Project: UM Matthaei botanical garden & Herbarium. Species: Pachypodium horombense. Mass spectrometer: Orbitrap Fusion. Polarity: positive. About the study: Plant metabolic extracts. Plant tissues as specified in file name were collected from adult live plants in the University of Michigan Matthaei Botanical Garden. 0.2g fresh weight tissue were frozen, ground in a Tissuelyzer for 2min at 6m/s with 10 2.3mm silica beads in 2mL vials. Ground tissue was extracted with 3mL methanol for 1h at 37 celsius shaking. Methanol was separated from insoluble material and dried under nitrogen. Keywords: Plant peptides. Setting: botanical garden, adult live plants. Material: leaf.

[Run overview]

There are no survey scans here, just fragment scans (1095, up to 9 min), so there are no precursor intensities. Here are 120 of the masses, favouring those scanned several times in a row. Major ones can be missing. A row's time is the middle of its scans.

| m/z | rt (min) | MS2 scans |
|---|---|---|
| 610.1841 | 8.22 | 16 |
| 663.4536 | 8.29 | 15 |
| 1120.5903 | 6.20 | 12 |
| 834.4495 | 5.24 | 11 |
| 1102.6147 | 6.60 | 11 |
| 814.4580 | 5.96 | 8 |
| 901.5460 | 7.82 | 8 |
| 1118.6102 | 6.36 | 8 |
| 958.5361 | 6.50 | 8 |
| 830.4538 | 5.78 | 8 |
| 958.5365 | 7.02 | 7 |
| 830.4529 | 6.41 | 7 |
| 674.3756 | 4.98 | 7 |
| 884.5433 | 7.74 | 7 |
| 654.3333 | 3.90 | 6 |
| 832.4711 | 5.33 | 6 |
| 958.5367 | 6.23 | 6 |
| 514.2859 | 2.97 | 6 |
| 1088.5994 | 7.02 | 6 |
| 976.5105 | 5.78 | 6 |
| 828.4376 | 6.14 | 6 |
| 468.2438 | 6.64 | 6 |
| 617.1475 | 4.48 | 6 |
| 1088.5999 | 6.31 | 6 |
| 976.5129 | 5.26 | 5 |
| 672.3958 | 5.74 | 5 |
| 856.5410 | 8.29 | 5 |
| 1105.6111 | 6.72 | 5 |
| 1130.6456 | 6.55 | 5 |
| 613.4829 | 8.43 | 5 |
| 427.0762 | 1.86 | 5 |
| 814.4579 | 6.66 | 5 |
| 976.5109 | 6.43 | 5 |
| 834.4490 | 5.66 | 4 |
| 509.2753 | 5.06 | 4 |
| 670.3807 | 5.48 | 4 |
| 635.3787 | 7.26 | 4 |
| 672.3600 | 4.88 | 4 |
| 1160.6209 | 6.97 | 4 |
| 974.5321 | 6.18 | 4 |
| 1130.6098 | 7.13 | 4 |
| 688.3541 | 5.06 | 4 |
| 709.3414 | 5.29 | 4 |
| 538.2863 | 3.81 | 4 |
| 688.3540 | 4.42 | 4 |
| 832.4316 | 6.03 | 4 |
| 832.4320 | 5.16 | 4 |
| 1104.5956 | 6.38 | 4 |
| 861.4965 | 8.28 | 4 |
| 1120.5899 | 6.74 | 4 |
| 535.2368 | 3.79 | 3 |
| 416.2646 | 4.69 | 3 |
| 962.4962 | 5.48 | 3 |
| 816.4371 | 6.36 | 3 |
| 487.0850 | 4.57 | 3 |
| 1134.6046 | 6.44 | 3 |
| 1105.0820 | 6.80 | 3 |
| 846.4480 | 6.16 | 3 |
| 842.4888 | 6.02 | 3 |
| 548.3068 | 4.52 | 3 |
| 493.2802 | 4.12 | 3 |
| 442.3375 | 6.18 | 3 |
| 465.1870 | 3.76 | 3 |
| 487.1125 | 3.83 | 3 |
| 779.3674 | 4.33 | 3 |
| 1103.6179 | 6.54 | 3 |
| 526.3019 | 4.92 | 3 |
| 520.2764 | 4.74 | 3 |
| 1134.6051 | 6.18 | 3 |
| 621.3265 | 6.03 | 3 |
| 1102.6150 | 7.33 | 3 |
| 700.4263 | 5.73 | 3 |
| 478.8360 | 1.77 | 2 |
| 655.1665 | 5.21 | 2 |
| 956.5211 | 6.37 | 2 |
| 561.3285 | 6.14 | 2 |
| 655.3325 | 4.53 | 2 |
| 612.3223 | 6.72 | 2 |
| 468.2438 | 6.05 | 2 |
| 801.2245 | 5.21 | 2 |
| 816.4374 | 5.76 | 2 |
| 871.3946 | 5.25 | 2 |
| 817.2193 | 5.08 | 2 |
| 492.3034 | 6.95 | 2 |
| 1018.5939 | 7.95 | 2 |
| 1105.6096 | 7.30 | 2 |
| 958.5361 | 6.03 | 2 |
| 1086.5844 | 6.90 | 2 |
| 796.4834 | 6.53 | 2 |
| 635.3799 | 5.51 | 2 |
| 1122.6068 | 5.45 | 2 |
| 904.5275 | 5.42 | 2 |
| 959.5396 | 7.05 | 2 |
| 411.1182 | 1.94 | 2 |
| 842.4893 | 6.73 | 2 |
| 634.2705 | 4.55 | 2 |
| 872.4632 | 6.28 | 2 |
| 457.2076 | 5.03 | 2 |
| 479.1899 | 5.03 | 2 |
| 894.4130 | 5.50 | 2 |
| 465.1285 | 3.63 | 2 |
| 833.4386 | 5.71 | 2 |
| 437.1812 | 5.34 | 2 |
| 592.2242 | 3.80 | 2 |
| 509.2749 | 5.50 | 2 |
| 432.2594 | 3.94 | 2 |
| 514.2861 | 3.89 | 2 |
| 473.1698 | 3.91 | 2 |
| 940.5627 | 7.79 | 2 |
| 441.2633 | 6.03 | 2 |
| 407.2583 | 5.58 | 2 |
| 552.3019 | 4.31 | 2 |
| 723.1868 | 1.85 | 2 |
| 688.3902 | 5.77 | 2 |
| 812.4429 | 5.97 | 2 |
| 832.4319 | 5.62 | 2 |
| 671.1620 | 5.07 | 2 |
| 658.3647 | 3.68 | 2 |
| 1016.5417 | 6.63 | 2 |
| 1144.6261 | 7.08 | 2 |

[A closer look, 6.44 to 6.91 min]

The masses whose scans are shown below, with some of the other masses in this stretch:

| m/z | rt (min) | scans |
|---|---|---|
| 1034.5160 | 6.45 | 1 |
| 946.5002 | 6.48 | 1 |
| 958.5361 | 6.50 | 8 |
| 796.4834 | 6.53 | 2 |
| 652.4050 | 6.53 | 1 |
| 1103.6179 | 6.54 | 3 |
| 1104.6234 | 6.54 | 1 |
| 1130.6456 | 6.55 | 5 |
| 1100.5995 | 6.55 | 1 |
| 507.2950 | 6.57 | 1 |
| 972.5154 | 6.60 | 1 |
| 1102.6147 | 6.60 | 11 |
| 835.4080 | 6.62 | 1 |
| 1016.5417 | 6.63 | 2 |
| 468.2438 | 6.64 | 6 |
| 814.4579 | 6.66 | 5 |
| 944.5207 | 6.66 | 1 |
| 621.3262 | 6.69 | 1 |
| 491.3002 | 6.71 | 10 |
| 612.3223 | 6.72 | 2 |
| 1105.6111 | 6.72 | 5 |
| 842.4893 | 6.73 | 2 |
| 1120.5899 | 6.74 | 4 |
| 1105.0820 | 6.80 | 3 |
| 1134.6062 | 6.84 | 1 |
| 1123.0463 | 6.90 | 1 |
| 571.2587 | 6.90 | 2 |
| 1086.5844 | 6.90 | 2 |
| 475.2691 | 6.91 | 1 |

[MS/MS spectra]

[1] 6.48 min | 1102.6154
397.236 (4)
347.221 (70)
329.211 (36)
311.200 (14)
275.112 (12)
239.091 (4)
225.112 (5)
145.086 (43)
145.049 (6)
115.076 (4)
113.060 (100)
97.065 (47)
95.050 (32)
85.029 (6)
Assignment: Ion C55H92NO21+, likely [M+NH4]+ of C55H88O21; structure open.
Candidates for C55H88O21 [M+NH4]+, with the chance of each:
- COC1CC(OC2CCC3(C)C(=CCC45OC(C)C6CCC(=O)C6(C)C(CC43)O5)C2)OC(C)C1OC1CC(OC)C(OC2CC(OC)C(OC3CC(OC)C(OC4OC(CO)C(O)C(O)C4O)C(C)O3)C(C)O2)C(C)O1: 13%
- other: 87%
Peak assignments:
- 85.029: C4H5O2+
- 95.050: C6H7O+
- 97.065: C6H9O+
- 113.060: C6H9O2+
- 115.076: C6H11O2+
- 145.049: C6H9O4+
- 145.086: C7H13O3+
- 225.112: C12H17O4+
- 275.112: C12H19O7+
- 311.200: C21H27O2+
- 329.211: C21H29O3+
- 347.221: C21H31O4+

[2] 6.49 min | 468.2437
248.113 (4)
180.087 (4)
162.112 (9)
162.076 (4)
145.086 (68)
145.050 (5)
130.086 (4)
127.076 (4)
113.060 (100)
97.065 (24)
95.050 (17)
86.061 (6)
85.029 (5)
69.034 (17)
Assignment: Ion formula C20H38NO11+; adduct and structure open. Likely class: Organooxygen compounds.
Peak assignments:
- 69.034: C4H5O+
- 85.029: C4H5O2+
- 95.050: C6H7O+
- 97.065: C6H9O+
- 113.060: C6H9O2+
- 145.050: C6H9O4+
- 145.086: C7H13O3+
- 162.112: C7H16NO3+
- 180.087: C6H14NO5+
- 248.113: C10H18NO6+

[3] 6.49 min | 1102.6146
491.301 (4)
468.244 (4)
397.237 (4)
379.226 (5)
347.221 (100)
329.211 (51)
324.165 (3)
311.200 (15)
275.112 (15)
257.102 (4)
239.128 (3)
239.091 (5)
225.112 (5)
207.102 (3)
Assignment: Ion C55H92NO21+, likely [M+NH4]+ of C55H88O21; structure open.
Peak assignments:
- 225.112: C12H17O4+
- 239.091: C12H15O5+
- 257.102: C12H17O6+
- 275.112: C12H19O7+
- 311.200: C21H27O2+
- 329.211: C21H29O3+
- 347.221: C21H31O4+
- 379.226: C25H31O3+
- 397.237: C25H33O4+
- 468.244: C20H38NO11+

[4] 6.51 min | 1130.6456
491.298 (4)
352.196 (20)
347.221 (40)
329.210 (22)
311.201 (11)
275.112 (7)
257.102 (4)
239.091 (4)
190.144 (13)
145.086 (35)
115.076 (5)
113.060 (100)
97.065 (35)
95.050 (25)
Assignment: Ion formula C57H96NO21+; adduct and structure open.
Peak assignments:
- 95.050: C6H7O+
- 97.065: C6H9O+
- 113.060: C6H9O2+
- 115.076: C6H11O2+
- 145.086: C7H13O3+
- 190.144: C9H20NO3+
- 275.112: C12H19O7+
- 311.201: C21H27O2+
- 329.210: C21H29O3+
- 347.221: C21H31O4+
- 352.196: C15H30NO8+
- 491.298: C28H43O7+

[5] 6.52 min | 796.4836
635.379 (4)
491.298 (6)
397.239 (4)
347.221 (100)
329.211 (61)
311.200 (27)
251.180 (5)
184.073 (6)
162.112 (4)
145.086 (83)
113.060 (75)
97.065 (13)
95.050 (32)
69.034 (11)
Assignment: Ion C42H70NO13+, likely [M+NH4]+ of C42H66O13; structure open.
Peak assignments:
- 69.034: C4H5O+
- 95.050: C6H7O+
- 97.065: C6H9O+
- 113.060: C6H9O2+
- 145.086: C7H13O3+
- 162.112: C7H16NO3+
- 251.180: C19H23+
- 311.200: C21H27O2+
- 329.211: C21H29O3+
- 347.221: C21H31O4+
- 491.298: C28H43O7+

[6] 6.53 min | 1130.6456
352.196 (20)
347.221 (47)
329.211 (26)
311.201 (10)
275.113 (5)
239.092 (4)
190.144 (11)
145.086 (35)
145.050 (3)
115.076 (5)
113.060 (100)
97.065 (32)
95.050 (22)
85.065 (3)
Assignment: Ion formula C57H96NO21+; adduct and structure open.
Peak assignments:
- 95.050: C6H7O+
- 97.065: C6H9O+
- 113.060: C6H9O2+
- 115.076: C6H11O2+
- 145.086: C7H13O3+
- 190.144: C9H20NO3+
- 275.113: C12H19O7+
- 311.201: C21H27O2+
- 329.211: C21H29O3+
- 347.221: C21H31O4+
- 352.196: C15H30NO8+

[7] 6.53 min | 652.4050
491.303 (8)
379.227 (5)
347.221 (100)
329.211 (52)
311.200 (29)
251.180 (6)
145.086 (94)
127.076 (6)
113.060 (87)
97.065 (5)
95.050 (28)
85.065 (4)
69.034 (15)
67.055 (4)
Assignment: Ion C35H58NO10+, likely [M+NH4]+ of C35H54O10; structure open.
Candidates for C35H54O10 [M+NH4]+, with the chance of each:
- COC1CC(OC2C(C)OC(OC3CCC4(C)C(=CCC5C4CCC46C(=O)OC(C)C4CCC56O)C3)CC2OC)OC(C)C1O: 40%
- CCC(C)C(=O)OC1C2C3(C)CCC(OC4CC(O)C(OC)C(C)O4)CC3CCC23OC32CCC(C(C)=O)C2(C)C1OC(C)=O: 6%
- other: 54%
Peak assignments:
- 69.034: C4H5O+
- 85.065: C5H9O+
- 95.050: C6H7O+
- 97.065: C6H9O+
- 113.060: C6H9O2+
- 127.076: C7H11O2+
- 145.086: C7H13O3+
- 251.180: C19H23+
- 311.200: C21H27O2+
- 329.211: C21H29O3+
- 347.221: C21H31O4+
- 491.303: C28H43O7+

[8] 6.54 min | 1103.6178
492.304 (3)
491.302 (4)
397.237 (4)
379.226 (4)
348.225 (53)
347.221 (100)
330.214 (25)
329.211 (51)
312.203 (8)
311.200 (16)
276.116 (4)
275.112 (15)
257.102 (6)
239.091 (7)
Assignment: Ion C55H92NO21+, likely [M+NH4]+ of C55H88O21; structure open. The selected precursor is its M+1 isotope peak.

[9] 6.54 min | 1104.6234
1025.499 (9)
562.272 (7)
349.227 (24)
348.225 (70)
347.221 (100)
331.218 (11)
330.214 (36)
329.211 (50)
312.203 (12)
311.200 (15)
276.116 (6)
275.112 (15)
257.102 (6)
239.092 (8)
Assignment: Ion C55H92NO21+, likely [M+NH4]+ of C55H88O21; structure open. The selected precursor is its M+2 isotope peak.

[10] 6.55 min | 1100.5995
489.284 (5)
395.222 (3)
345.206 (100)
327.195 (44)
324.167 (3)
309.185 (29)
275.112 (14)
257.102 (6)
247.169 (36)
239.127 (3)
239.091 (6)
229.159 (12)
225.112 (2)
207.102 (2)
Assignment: Ion C55H90NO21+, likely [M+NH4]+ of C55H86O21; structure open. A better scan would help confirm this.
Candidates for C55H86O21 [M+NH4]+, with the chance of each:
- COC1CC(OC2CC3=CCC4C(=O)C(C)(c5ccoc5C)CCC4C3(C)CC2O)OC(C)C1OC1CC(OC)C(OC2CC(OC)C(OC3CC(OC)C(OC4OC(CO)C(O)C(O)C4O)C(C)O3)C(C)O2)C(C)O1 (in silico): 15%
- COC1=C(OC2CC(OC)C(OC3CC(OC)C(OC4OC(C)C(OC5OC(CO)C(O)C(O)C5O)C(OC)C4O)C(C)O3)C(C)O2)C(C)OC(C2CCC3(C)C(=CCC4C3CCC3(C)C5C6COC5(C)OC43O6)C2)C1: 11%
- other: 74%
Peak assignments:
- 229.159: C16H21O+
- 239.091: C12H15O5+
- 247.169: C16H23O2+
- 257.102: C12H17O6+
- 275.112: C12H19O7+
- 309.185: C21H25O2+
- 327.195: C21H27O3+
- 345.206: C21H29O4+
- 489.284: C28H41O7+

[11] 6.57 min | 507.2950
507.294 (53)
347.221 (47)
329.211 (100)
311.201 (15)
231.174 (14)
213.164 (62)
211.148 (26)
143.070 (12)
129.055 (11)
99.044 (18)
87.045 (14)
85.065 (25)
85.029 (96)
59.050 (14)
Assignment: Ion C28H43O8+, likely [M+H]+ of C28H42O8; structure open.
Peak assignments:
- 59.050: C3H7O+
- 85.029: C4H5O2+
- 85.065: C5H9O+
- 87.045: C4H7O2+
- 99.044: C5H7O2+
- 129.055: C6H9O3+
- 143.070: C7H11O3+
- 211.148: C16H19+
- 213.164: C16H21+
- 231.174: C16H23O+
- 311.201: C21H27O2+
- 329.211: C21H29O3+
- 347.221: C21H31O4+
- 507.294: precursor

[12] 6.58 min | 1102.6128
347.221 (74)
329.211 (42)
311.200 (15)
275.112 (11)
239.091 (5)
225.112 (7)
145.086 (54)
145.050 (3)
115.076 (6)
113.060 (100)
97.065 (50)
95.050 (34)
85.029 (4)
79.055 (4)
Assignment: Ion C55H92NO21+, likely [M+NH4]+ of C55H88O21; structure open.
Candidates for C55H88O21 [M+NH4]+, with the chance of each:
- COC1CC(OC2CCC3(C)C(=CCC45OC(C)C6CCC(=O)C6(C)C(CC43)O5)C2)OC(C)C1OC1CC(OC)C(OC2CC(OC)C(OC3CC(OC)C(OC4OC(CO)C(O)C(O)C4O)C(C)O3)C(C)O2)C(C)O1: 13%
- other: 87%
Peak assignments:
- 85.029: C4H5O2+
- 95.050: C6H7O+
- 97.065: C6H9O+
- 113.060: C6H9O2+
- 115.076: C6H11O2+
- 145.086: C7H13O3+
- 225.112: C12H17O4+
- 239.091: C12H15O5+
- 275.112: C12H19O7+
- 311.200: C21H27O2+
- 329.211: C21H29O3+
- 347.221: C21H31O4+

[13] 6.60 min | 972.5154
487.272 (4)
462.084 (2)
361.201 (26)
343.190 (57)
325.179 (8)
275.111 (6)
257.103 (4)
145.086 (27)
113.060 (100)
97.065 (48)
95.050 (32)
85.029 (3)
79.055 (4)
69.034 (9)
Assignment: Ion C48H78NO19+, likely [M+NH4]+ of C48H74O19; structure open.
Candidates for C48H74O19 [M+NH4]+, with the chance of each:
- CC=C(C)C(=O)OC1C(OC(C)=O)C2C(CC=C3CC(OC4CC(OC)C(OC5OC(C)C(OC6OC(CO)C(O)C(O)C6O)C(OC)C5O)C(C)O4)CCC32C)C2(O)CCC(C(C)=O)C12C: 37%
- CC=C(C)C(=O)OC1C2C3(C)CCC(OC4CC(OC)C(OC5OC(C)C(OC6OC(CO)C(O)C(O)C6O)C(OC)C5O)C(C)O4)CC3CCC23OC32CCC(C(C)=O)C2(C)C1OC(C)=O: 4%
- COC1CC(OC2CCC3(C)C(=CCC4C3CCC35C(=O)OC(C)C3C(=O)CC45O)C2)OC(C)C1OC1CC(OC)C(OC2CC(OC)C(OC3OC(CO)C(O)C(O)C3O)C(C)O2)C(C)O1: 3%
- COC1CC(OC2C(O)CC(OC3C(C)OC(OC4CCC5(C)C(=CCC6C(=O)OC7COC8(C)OC=C(CCC65)C78)C4)C(O)C3OC)OC2C)OC(C)C1OC1OC(C)C(O)C(OC)C1O: 3%
- other: 53%
Peak assignments:
- 69.034: C4H5O+
- 95.050: C6H7O+
- 97.065: C6H9O+
- 113.060: C6H9O2+
- 145.086: C7H13O3+
- 325.179: C21H25O3+
- 343.190: C21H27O4+
- 361.201: C21H29O5+

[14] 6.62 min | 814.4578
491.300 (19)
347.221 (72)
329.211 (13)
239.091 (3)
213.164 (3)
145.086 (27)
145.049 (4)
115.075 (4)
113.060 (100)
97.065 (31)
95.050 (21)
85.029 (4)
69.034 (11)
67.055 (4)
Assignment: Ion C41H68NO15+, likely [M+NH4]+ of C41H64O15; structure open. Likely class: Steroids and steroid derivatives.
Peak assignments:
- 67.055: C5H7+
- 69.034: C4H5O+
- 85.029: C4H5O2+
- 95.050: C6H7O+
- 97.065: C6H9O+
- 113.060: C6H9O2+
- 145.049: C6H9O4+
- 145.086: C7H13O3+
- 329.211: C21H29O3+
- 347.221: C21H31O4+
- 491.300: C28H43O7+

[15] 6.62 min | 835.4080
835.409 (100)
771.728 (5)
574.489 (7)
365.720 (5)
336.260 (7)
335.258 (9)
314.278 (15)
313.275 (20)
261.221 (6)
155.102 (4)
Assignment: Ion formula C41H64NaO16+; adduct and structure open. Another ion of the same compound would help confirm this.

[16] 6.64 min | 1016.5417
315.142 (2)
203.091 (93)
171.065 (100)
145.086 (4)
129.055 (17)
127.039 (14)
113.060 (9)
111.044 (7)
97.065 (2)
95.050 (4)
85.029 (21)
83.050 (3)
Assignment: Ion C50H82NO20+, likely [M+NH4]+ of C50H78O20; structure open.
Peak assignments:
- 85.029: C4H5O2+
- 111.044: C6H7O2+
- 113.060: C6H9O2+
- 127.039: C6H7O3+
- 129.055: C6H9O3+
- 145.086: C7H13O3+
- 171.065: C8H11O4+
- 203.091: C9H15O5+

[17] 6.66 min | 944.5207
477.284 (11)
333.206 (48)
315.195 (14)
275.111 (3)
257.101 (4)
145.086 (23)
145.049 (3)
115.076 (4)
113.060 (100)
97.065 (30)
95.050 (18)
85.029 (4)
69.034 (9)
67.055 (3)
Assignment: Ion C47H78NO18+, likely [M+NH4]+ of C47H74O18; structure open. Likely class: Organooxygen compounds.
Candidates for C47H74O18 [M+NH4]+, with the chance of each:
- COC1CC(OC2C(O)CC(OC3CCC4(C)C(=CCC5C4CCC4(C)C6C7COC6(C)OC54O7)C3)OC2C)OC(C)C1OC1CC(OC)C(OC2OC(CO)C(O)C(O)C2O)C(C)O1 (in silico): 6%
- COC1CC(OC2CCC3(C)C(=CCC4C3CCC3(C)C5C6COC5(C)OC43O6)C2)OC(C)C1OC1CC(O)C(OC2CC(OC)C(OC3OC(CO)C(O)C(O)C3O)C(C)O2)C(C)O1 (in silico): 4%
- other: 90%
Peak assignments:
- 69.034: C4H5O+
- 95.050: C6H7O+
- 97.065: C6H9O+
- 113.060: C6H9O2+
- 115.076: C6H11O2+
- 145.086: C7H13O3+
- 315.195: C20H27O3+
- 333.206: C20H29O4+
- 477.284: C27H41O7+

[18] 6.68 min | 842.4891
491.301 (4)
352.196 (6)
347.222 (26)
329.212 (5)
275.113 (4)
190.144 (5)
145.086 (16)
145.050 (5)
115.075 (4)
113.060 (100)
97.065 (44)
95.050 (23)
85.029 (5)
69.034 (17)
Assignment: Ion C43H72NO15+, likely [M+NH4]+ of C43H68O15; structure open.
Peak assignments:
- 69.034: C4H5O+
- 85.029: C4H5O2+
- 95.050: C6H7O+
- 97.065: C6H9O+
- 113.060: C6H9O2+
- 115.075: C6H11O2+
- 145.050: C6H9O4+
- 145.086: C7H13O3+
- 190.144: C9H20NO3+
- 329.212: C21H29O3+
- 347.222: C21H31O4+
- 352.196: C15H30NO8+
- 491.301: C28H43O7+

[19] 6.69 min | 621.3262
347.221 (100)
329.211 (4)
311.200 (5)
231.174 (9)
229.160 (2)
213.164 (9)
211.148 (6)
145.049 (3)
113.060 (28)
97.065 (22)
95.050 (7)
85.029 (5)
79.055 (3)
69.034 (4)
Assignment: Ion formula C33H49O11+; adduct and structure open.
Peak assignments:
- 85.029: C4H5O2+
- 95.050: C6H7O+
- 97.065: C6H9O+
- 113.060: C6H9O2+
- 211.148: C16H19+
- 213.164: C16H21+
- 231.174: C16H23O+
- 311.200: C21H27O2+
- 329.211: C21H29O3+
- 347.221: C21H31O4+

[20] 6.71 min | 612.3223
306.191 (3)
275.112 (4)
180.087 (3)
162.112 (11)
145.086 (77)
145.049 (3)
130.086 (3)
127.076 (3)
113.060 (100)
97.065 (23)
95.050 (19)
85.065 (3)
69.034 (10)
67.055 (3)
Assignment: Ion formula C27H50NO14+; adduct and structure open.
Peak assignments:
- 69.034: C4H5O+
- 95.050: C6H7O+
- 97.065: C6H9O+
- 113.060: C6H9O2+
- 145.086: C7H13O3+
- 162.112: C7H16NO3+

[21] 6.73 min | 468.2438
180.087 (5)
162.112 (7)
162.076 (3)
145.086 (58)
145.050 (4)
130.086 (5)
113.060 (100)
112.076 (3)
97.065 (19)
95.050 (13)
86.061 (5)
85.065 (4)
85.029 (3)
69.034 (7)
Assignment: Ion formula C20H38NO11+; adduct and structure open. Likely class: Organooxygen compounds.
Peak assignments:
- 69.034: C4H5O+
- 85.065: C5H9O+
- 95.050: C6H7O+
- 97.065: C6H9O+
- 113.060: C6H9O2+
- 145.086: C7H13O3+
- 162.112: C7H16NO3+
- 180.087: C6H14NO5+

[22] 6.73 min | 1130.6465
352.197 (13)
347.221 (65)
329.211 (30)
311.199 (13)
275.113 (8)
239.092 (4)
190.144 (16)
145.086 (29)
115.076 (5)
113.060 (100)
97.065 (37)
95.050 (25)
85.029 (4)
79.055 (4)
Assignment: Ion C57H96NO21+, likely [M+NH4]+ of C57H92O21; structure open.
Peak assignments:
- 95.050: C6H7O+
- 97.065: C6H9O+
- 113.060: C6H9O2+
- 115.076: C6H11O2+
- 145.086: C7H13O3+
- 190.144: C9H20NO3+
- 239.092: C12H15O5+
- 275.113: C12H19O7+
- 311.199: C21H27O2+
- 329.211: C21H29O3+
- 347.221: C21H31O4+
- 352.197: C15H30NO8+

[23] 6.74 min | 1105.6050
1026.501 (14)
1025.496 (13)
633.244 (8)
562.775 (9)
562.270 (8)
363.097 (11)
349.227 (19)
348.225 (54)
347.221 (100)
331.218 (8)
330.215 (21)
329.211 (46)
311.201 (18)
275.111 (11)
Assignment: Ion C54H90NO22+, likely [M+NH4]+ of C54H86O22; structure open. The selected precursor is its M+1 isotope peak.

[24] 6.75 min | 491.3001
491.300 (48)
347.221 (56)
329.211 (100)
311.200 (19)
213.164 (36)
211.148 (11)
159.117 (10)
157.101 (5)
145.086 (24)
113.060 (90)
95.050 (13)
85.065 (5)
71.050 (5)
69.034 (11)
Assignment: Ion formula C28H43O7+; adduct and structure open.
Peak assignments:
- 69.034: C4H5O+
- 71.050: C4H7O+
- 85.065: C5H9O+
- 95.050: C6H7O+
- 113.060: C6H9O2+
- 145.086: C7H13O3+
- 157.101: C12H13+
- 159.117: C12H15+
- 211.148: C16H19+
- 213.164: C16H21+
- 311.200: C21H27O2+
- 329.211: C21H29O3+
- 347.221: C21H31O4+
- 491.300: precursor

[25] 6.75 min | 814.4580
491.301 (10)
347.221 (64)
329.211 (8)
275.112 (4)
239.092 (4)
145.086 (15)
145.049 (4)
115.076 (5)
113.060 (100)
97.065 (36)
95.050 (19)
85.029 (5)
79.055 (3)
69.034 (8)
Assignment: Ion C41H68NO15+, likely [M+NH4]+ of C41H64O15; structure open.
Peak assignments:
- 69.034: C4H5O+
- 85.029: C4H5O2+
- 95.050: C6H7O+
- 97.065: C6H9O+
- 113.060: C6H9O2+
- 115.076: C6H11O2+
- 145.086: C7H13O3+
- 329.211: C21H29O3+
- 347.221: C21H31O4+
- 491.301: C28H43O7+

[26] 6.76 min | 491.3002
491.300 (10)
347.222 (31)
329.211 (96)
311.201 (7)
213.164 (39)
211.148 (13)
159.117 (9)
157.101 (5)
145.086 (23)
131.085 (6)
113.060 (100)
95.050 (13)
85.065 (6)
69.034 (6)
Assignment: Ion formula C28H43O7+; adduct and structure open.
Candidates for C28H42O7 [M+H]+, with the chance of each:
- COC1CC(OC2CCC3(C)C(=CCC4C3CCC3(C)C5C6COC43OC5CO6)C2)OC(C)C1O: 18%
- other: 82%
Peak assignments:
- 69.034: C4H5O+
- 85.065: C5H9O+
- 95.050: C6H7O+
- 113.060: C6H9O2+
- 131.085: C10H11+
- 145.086: C7H13O3+
- 157.101: C12H13+
- 159.117: C12H15+
- 211.148: C16H19+
- 213.164: C16H21+
- 311.201: C21H27O2+
- 329.211: C21H29O3+
- 347.222: C21H31O4+
- 491.300: precursor

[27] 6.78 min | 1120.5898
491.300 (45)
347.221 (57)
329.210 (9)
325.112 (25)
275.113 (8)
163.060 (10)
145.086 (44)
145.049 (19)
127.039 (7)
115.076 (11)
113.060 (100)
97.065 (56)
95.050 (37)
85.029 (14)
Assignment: Ion C54H90NO23+, likely [M+NH4]+ of C54H86O23; structure open. Likely class: Organooxygen compounds.
Candidates for C54H86O23 [M+NH4]+, with the chance of each:
- COC1CC(OC2CCC3(C)C(=CCC4C3CCC3(C)C5C6COC5(C)OC43O6)C2)OC(C)C1OC1CC(OC)C(OC2CC(OC)C(OC3OC(COC4OC(CO)C(O)C(O)C4O)C(O)C(O)C3O)C(C)O2)C(C)O1 (in silico): 6%
- COC1CC(OC2CCC3(C)C(=CCC4C3CCC3(C)C5C6COC5(C)OC43O6)C2)OC(C)C1OC1CC(OC)C(OC2CC(OC)C(OC3OC(CO)C(OC4OC(CO)C(O)C(O)C4O)C(O)C3O)C(C)O2)C(C)O1 (in silico): 4%
- other: 90%
Peak assignments:
- 85.029: C4H5O2+
- 95.050: C6H7O+
- 97.065: C6H9O+
- 113.060: C6H9O2+
- 115.076: C6H11O2+
- 127.039: C6H7O3+
- 145.049: C6H9O4+
- 145.086: C7H13O3+
- 163.060: C6H11O5+
- 275.113: C12H19O7+
- 325.112: C12H21O10+
- 329.210: C21H29O3+
- 347.221: C21H31O4+
- 491.300: C28H43O7+

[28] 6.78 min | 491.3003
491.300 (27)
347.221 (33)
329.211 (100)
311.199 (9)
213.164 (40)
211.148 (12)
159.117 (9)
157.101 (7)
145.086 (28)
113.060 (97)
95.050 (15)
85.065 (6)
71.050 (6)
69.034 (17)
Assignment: Ion formula C28H43O7+; adduct and structure open.
Peak assignments:
- 69.034: C4H5O+
- 71.050: C4H7O+
- 85.065: C5H9O+
- 95.050: C6H7O+
- 113.060: C6H9O2+
- 145.086: C7H13O3+
- 157.101: C12H13+
- 159.117: C12H15+
- 211.148: C16H19+
- 213.164: C16H21+
- 329.211: C21H29O3+
- 347.221: C21H31O4+
- 491.300: precursor

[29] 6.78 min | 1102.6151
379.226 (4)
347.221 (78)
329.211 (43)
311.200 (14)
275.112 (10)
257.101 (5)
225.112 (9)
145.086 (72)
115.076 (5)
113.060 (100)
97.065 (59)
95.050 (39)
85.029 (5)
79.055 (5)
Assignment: Ion C55H92NO21+, likely [M+NH4]+ of C55H88O21; structure open.
Candidates for C55H88O21 [M+NH4]+, with the chance of each:
- COC1CC(OC2CCC3(C)C(=CCC45OC(C)C6CCC(=O)C6(C)C(CC43)O5)C2)OC(C)C1OC1CC(OC)C(OC2CC(OC)C(OC3CC(OC)C(OC4OC(CO)C(O)C(O)C4O)C(C)O3)C(C)O2)C(C)O1: 13%
- other: 87%
Peak assignments:
- 79.055: C6H7+
- 85.029: C4H5O2+
- 95.050: C6H7O+
- 97.065: C6H9O+
- 113.060: C6H9O2+
- 115.076: C6H11O2+
- 145.086: C7H13O3+
- 225.112: C12H17O4+
- 257.101: C12H17O6+
- 275.112: C12H19O7+
- 311.200: C21H27O2+
- 329.211: C21H29O3+
- 347.221: C21H31O4+
- 379.226: C25H31O3+

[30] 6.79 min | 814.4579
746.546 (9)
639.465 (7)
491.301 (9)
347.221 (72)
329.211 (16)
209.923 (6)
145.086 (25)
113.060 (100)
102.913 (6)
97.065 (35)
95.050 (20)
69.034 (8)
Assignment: Ion C41H68NO15+, likely [M+NH4]+ of C41H64O15; structure open. Likely class: Steroids and steroid derivatives.
Peak assignments:
- 69.034: C4H5O+
- 95.050: C6H7O+
- 97.065: C6H9O+
- 113.060: C6H9O2+
- 145.086: C7H13O3+
- 329.211: C21H29O3+
- 347.221: C21H31O4+
- 491.301: C28H43O7+
- 639.465: C40H63O6+

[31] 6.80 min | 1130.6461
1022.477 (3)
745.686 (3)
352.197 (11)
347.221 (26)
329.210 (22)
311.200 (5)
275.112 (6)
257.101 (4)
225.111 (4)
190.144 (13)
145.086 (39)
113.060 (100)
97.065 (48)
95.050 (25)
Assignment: Ion C57H96NO21+, likely [M+NH4]+ of C57H92O21; structure open.
Peak assignments:
- 95.050: C6H7O+
- 97.065: C6H9O+
- 113.060: C6H9O2+
- 145.086: C7H13O3+
- 190.144: C9H20NO3+
- 275.112: C12H19O7+
- 311.200: C21H27O2+
- 329.210: C21H29O3+
- 347.221: C21H31O4+
- 352.197: C15H30NO8+

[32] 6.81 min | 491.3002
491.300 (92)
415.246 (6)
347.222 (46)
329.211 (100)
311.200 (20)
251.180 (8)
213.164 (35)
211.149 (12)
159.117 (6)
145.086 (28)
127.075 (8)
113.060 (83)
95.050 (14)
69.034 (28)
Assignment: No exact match. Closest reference: Periplocymarin, COC1CC(OC2CCC3(C)C4CCC5(C)C(C6=CC(=O)OC6)CCC5(O)C4CCC3(O)C2)OC(C)C1O ([M+H]+ 535.3265), shifted by -44.0262 (-C2H4O). Ion C28H43O7+, neutral C28H42O7. The link is tentative.
Peak assignments:
- 69.034: C4H5O+
- 95.050: C6H7O+
- 113.060: C6H9O2+
- 145.086: C7H13O3+
- 311.200: C21H27O2+
- 329.211: C21H29O3+
- 347.222: C21H31O4+
- 491.300: precursor

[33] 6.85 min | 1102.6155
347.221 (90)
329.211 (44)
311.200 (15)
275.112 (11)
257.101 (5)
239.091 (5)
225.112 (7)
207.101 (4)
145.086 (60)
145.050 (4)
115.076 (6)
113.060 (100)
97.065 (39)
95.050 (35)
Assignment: Ion C55H92NO21+, likely [M+NH4]+ of C55H88O21; structure open.
Candidates for C55H88O21 [M+NH4]+, with the chance of each:
- COC1CC(OC2CCC3(C)C(=CCC45OC(C)C6CCC(=O)C6(C)C(CC43)O5)C2)OC(C)C1OC1CC(OC)C(OC2CC(OC)C(OC3CC(OC)C(OC4OC(CO)C(O)C(O)C4O)C(C)O3)C(C)O2)C(C)O1: 13%
- other: 87%
Peak assignments:
- 95.050: C6H7O+
- 97.065: C6H9O+
- 113.060: C6H9O2+
- 115.076: C6H11O2+
- 145.086: C7H13O3+
- 207.101: C12H15O3+
- 225.112: C12H17O4+
- 239.091: C12H15O5+
- 257.101: C12H17O6+
- 275.112: C12H19O7+
- 311.200: C21H27O2+
- 329.211: C21H29O3+
- 347.221: C21H31O4+

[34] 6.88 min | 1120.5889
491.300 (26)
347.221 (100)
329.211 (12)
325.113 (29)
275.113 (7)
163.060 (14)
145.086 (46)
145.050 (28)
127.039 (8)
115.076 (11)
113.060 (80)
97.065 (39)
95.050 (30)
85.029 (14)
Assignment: Ion C54H90NO23+, likely [M+NH4]+ of C54H86O23; structure open. Likely class: Organooxygen compounds.
Candidates for C54H86O23 [M+NH4]+, with the chance of each:
- COC1CC(OC2CCC3(C)C(=CCC4C3CCC3(C)C5C6COC5(C)OC43O6)C2)OC(C)C1OC1CC(OC)C(OC2CC(OC)C(OC3OC(COC4OC(CO)C(O)C(O)C4O)C(O)C(O)C3O)C(C)O2)C(C)O1 (in silico): 6%
- COC1CC(OC2CCC3(C)C(=CCC4C3CCC3(C)C5C6COC5(C)OC43O6)C2)OC(C)C1OC1CC(OC)C(OC2CC(OC)C(OC3OC(CO)C(OC4OC(CO)C(O)C(O)C4O)C(O)C3O)C(C)O2)C(C)O1 (in silico): 4%
- other: 90%
Peak assignments:
- 85.029: C4H5O2+
- 95.050: C6H7O+
- 97.065: C6H9O+
- 113.060: C6H9O2+
- 115.076: C6H11O2+
- 127.039: C6H7O3+
- 145.050: C6H9O4+
- 145.086: C7H13O3+
- 163.060: C6H11O5+
- 275.113: C12H19O7+
- 325.113: C12H21O10+
- 329.211: C21H29O3+
- 347.221: C21H31O4+
- 491.300: C28H43O7+

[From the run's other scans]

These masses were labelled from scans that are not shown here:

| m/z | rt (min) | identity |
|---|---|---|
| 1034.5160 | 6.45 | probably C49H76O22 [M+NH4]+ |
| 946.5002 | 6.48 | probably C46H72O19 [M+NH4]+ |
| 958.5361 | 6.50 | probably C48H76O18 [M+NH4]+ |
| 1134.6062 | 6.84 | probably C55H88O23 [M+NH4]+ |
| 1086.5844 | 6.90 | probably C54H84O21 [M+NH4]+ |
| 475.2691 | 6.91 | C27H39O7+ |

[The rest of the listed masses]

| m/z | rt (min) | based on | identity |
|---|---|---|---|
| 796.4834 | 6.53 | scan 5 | probably C42H66O13 [M+NH4]+ |
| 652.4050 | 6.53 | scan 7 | probably C35H54O10 [M+NH4]+ |
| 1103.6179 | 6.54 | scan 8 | perhaps an isotope peak of C55H92NO21+ |
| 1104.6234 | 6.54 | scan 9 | perhaps an isotope peak of C55H92NO21+ |
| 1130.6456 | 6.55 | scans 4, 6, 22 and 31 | probably C57H92O21 [M+NH4]+ |
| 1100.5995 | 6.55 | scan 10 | probably C55H86O21 [M+NH4]+ |
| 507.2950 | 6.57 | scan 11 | probably C28H42O8 [M+H]+ |
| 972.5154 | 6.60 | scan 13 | probably C48H74O19 [M+NH4]+ |
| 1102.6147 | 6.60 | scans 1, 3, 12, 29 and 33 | probably C55H88O21 [M+NH4]+ |
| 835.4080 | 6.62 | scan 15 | probably C41H64NaO16+ |
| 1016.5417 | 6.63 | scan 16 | probably C50H78O20 [M+NH4]+ |
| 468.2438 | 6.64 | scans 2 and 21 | C20H38NO11+ |
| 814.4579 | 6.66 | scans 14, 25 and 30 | probably C41H64O15 [M+NH4]+ |
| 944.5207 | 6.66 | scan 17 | probably C47H74O18 [M+NH4]+ |
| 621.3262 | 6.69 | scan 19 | C33H49O11+ |
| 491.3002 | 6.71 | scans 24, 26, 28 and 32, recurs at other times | probably C28H42O7 [M+H]+ (perhaps background, or a peak's tail) |
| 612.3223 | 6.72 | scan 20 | C27H50NO14+ |
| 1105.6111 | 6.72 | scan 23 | perhaps an isotope peak of C54H90NO22+ |
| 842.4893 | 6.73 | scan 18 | probably C43H68O15 [M+NH4]+ |
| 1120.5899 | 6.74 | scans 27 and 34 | probably C54H86O23 [M+NH4]+ |
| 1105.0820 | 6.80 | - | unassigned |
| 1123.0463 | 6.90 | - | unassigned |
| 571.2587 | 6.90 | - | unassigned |